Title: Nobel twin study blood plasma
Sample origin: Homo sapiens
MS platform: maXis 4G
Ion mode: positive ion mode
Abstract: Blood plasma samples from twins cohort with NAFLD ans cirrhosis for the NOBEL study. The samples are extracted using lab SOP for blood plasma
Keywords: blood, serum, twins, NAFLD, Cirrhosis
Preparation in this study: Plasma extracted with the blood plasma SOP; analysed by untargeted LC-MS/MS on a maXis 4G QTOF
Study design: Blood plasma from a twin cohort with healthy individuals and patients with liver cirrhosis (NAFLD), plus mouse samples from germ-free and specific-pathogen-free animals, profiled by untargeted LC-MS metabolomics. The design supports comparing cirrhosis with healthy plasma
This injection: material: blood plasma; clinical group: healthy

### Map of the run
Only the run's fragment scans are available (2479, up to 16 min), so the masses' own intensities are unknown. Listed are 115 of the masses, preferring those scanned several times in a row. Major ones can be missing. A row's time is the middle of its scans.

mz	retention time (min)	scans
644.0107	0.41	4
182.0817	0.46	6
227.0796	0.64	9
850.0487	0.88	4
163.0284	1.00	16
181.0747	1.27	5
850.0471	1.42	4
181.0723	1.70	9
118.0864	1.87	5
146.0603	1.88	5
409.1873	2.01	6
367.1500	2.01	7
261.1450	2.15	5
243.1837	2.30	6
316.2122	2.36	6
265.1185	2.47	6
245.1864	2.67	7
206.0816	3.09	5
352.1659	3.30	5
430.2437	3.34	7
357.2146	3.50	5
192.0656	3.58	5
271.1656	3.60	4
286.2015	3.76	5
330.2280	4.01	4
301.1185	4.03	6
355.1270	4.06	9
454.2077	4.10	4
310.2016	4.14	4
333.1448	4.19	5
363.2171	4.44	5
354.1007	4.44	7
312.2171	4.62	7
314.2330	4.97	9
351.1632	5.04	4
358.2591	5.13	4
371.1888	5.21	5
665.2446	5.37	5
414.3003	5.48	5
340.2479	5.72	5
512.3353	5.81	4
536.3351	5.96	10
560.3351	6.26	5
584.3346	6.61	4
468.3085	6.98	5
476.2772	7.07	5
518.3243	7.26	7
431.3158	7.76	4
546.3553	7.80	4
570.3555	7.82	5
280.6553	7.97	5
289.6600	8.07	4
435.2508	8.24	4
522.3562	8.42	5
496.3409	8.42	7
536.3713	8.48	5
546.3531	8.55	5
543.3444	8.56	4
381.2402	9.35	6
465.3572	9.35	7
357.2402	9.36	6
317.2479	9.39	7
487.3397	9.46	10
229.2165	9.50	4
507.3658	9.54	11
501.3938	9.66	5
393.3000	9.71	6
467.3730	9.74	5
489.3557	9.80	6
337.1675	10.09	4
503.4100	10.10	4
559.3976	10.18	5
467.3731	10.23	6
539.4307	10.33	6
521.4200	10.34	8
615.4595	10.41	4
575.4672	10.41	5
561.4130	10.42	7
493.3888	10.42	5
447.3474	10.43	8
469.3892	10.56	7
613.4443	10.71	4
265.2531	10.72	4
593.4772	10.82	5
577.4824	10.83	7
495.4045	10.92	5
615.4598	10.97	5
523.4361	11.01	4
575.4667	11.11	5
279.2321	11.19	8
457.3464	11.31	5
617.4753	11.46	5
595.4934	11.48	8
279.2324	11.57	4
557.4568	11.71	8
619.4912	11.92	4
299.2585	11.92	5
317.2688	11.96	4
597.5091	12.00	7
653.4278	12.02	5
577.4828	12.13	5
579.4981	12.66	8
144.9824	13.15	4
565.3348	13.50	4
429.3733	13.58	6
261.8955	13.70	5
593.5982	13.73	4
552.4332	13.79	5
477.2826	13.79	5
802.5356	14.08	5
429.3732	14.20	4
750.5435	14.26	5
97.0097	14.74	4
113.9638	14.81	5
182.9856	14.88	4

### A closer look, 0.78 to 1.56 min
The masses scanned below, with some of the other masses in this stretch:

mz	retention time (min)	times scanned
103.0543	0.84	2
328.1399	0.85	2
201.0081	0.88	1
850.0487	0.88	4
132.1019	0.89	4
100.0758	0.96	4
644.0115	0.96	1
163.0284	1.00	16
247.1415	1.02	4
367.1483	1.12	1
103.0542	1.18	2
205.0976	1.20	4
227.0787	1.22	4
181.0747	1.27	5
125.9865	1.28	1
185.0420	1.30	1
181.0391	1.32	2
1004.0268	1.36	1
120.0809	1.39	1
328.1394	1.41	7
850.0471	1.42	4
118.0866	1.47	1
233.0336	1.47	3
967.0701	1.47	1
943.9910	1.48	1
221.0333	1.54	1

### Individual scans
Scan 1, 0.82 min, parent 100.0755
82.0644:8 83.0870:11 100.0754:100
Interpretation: Neutral losses: H2O to 82.0644. C5H10NO+; most likely C5H9NO as [M+H]+. No structure assigned.

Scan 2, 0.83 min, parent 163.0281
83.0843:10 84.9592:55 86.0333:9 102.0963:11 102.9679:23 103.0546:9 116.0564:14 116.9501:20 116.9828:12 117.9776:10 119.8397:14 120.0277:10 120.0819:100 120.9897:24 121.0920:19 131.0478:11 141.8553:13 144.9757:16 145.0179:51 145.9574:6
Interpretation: Reads as inorganic or metal-containing ion. This scan alone may not settle the call.

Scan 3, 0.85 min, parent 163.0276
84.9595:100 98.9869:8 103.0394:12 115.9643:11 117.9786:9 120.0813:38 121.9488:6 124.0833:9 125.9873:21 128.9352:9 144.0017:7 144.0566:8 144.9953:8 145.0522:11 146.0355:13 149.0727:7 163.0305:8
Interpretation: No confident match or formula.

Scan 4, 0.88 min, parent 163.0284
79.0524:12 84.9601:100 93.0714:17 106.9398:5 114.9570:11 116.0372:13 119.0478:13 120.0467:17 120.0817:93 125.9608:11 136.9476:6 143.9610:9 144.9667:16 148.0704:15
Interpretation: Best ion formula, uncertain: C11H3N2+. May be an in-source fragment. Much of the strong signal is not assigned to this ion.

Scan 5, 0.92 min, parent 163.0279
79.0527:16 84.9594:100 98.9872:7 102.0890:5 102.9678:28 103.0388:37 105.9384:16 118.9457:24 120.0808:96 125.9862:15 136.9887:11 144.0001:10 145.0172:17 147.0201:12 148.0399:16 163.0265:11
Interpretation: Neutral losses: H2O to 145.0172. By mass alone: 103.0388 C4H7O3+.

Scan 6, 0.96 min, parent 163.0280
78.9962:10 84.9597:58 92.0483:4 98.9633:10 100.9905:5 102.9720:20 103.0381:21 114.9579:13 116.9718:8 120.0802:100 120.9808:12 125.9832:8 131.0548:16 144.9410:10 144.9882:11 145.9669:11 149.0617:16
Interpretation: Reads as inorganic or metal-containing ion. This scan alone may not settle the call.

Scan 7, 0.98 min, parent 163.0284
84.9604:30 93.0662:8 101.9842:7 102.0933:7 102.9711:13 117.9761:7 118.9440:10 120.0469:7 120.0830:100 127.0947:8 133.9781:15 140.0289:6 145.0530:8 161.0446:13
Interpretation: Reads as inorganic or metal-containing ion. This scan alone may not settle the call.

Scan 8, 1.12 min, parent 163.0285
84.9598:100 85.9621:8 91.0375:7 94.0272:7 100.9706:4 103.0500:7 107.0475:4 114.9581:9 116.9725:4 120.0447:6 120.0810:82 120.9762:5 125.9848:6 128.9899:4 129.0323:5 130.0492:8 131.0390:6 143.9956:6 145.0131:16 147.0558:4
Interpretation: Reads as inorganic or metal-containing ion. This scan alone may not settle the call.

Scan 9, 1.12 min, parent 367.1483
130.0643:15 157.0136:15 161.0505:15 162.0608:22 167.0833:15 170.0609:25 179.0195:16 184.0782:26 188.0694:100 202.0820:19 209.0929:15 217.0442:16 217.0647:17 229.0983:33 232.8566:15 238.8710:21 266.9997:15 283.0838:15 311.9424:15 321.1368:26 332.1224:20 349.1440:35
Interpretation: Best ion formula, uncertain: C17H23N2O7+. This scan alone may not settle the call.

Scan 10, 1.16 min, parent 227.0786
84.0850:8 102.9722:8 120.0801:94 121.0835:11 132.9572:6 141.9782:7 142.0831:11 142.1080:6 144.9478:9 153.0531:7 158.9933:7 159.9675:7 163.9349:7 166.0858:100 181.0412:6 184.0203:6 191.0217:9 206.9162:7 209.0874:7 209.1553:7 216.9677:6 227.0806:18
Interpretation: Best ion formula, uncertain: C11H12N2NaO2+. Another ion of the same compound would help confirm this.

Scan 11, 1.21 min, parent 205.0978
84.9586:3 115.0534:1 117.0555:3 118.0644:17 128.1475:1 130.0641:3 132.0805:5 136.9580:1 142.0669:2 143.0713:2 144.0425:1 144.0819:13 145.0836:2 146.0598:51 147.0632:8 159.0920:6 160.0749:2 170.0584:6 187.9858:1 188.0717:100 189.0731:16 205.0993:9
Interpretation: [M+H]+, C11H12N2O2, NC(Cc1c[nH]c2ccccc12)C(=O)O, Tryptophan [level 2] Could also be O=C(O)CNCc1c[nH]c2ccccc12.

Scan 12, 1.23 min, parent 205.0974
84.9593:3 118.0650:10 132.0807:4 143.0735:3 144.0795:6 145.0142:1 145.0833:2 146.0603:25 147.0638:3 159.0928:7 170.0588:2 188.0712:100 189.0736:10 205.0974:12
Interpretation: Putatively Tryptophan (C11H12N2O2, [M+H]+): NC(Cc1c[nH]c2ccccc12)C(=O)O Alternative with the same formula: O=C(O)CNCc1c[nH]c2ccccc12.

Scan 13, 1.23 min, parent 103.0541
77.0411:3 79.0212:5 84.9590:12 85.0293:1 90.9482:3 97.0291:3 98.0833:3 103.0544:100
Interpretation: Best ion formula, uncertain: C8H7+. May be an in-source fragment.

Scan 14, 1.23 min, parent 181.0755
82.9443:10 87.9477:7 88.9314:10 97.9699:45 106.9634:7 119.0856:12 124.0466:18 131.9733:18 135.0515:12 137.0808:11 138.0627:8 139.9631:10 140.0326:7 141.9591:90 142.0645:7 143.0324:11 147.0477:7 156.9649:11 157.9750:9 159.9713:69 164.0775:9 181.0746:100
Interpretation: Unassigned.

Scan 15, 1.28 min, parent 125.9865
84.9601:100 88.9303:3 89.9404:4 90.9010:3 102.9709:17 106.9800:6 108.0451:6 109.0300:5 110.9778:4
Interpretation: Probably not a sample metabolite as such: calcium adduct ion, CaC3H4NO2+.

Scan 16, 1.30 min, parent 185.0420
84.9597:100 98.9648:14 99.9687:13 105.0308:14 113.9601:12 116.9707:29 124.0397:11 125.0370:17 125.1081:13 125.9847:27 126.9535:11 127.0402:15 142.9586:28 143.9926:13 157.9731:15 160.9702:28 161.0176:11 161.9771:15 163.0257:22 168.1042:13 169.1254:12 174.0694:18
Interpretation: Unassigned.

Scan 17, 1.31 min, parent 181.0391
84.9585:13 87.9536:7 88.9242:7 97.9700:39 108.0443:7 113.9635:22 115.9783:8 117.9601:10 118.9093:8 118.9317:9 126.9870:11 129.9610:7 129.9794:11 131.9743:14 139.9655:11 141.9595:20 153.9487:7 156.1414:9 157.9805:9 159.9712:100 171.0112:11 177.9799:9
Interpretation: Reads as inorganic or metal-containing ion.

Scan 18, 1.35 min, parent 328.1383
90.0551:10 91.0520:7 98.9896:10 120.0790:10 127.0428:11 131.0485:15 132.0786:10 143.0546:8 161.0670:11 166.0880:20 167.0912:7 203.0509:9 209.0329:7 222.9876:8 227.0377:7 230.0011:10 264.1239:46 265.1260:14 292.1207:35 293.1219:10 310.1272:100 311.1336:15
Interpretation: Neutral losses: H2O to 310.1272. C15H22NO7+; most likely C15H21NO7 as [M+H]+. No structure assigned.

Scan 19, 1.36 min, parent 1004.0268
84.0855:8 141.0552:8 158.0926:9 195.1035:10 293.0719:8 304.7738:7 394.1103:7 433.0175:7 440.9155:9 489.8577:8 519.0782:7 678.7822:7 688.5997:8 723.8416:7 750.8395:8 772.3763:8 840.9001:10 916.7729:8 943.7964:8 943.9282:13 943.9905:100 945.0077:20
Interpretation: By mass alone: 158.0926 C6H12N3O2+, 141.0552 C7H9O3+.

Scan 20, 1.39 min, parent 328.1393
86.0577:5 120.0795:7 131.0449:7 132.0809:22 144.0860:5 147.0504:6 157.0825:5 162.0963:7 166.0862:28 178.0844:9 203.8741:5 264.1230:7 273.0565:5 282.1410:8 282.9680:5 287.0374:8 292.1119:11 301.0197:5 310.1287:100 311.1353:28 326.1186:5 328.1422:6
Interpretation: Neutral losses: H2O to 310.1287, C6H10O5 to 166.0862. C15H22NO7+; most likely C15H21NO7 as [M+H]+. No structure assigned.

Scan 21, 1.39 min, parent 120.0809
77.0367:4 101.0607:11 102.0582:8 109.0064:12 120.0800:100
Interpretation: Best ion formula, uncertain: C8H10N+.

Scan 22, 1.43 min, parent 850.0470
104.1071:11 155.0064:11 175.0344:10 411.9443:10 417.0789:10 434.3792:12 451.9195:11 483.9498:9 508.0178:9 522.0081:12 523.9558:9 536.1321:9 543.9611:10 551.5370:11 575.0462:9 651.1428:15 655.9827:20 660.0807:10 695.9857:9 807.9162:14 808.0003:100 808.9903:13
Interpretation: Neutral losses: C3H6 to 808.0003. By mass alone: 104.1071 C5H14NO+.

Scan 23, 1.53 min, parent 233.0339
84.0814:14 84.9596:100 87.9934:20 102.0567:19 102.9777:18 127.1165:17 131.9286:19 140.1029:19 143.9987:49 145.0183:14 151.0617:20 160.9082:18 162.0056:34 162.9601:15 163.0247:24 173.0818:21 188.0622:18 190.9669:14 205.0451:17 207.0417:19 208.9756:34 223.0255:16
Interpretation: By mass alone: 151.0617 C6H7N4O+, 84.0814 C5H10N+.

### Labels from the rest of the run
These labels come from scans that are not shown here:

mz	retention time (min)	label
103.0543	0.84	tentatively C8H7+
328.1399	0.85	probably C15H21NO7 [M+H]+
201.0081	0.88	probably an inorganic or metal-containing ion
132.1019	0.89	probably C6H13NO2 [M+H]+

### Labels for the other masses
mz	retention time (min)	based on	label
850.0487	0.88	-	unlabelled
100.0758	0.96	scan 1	probably C5H9NO [M+H]+
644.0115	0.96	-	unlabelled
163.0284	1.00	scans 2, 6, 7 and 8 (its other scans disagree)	probably an inorganic or metal-containing ion
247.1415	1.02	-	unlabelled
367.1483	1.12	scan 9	tentatively C17H23N2O7+
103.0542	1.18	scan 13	tentatively C8H7+
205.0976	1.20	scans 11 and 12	putatively Tryptophan or an isomer, C11H12N2O2 [M+H]+
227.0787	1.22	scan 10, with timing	probably [M+Na]+ of the molecule that gives 205.0976 (putatively Tryptophan or an isomer)
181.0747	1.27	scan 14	unlabelled
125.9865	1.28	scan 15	probably a calcium adduct ion
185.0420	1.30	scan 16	unlabelled
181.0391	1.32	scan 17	probably an inorganic or metal-containing ion
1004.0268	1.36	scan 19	unlabelled
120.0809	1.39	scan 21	tentatively C8H10N+
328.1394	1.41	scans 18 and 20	probably C15H21NO7 [M+H]+
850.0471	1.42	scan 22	unlabelled
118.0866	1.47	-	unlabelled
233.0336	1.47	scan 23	unlabelled
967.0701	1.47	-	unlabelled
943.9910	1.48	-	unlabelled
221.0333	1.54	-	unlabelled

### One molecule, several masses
- At 1.20 min, 2 masses probably come from one molecule, putatively Tryptophan or an isomer (C11H12N2O2): 205.0976 [M+H]+ and 227.0787 [M+Na]+.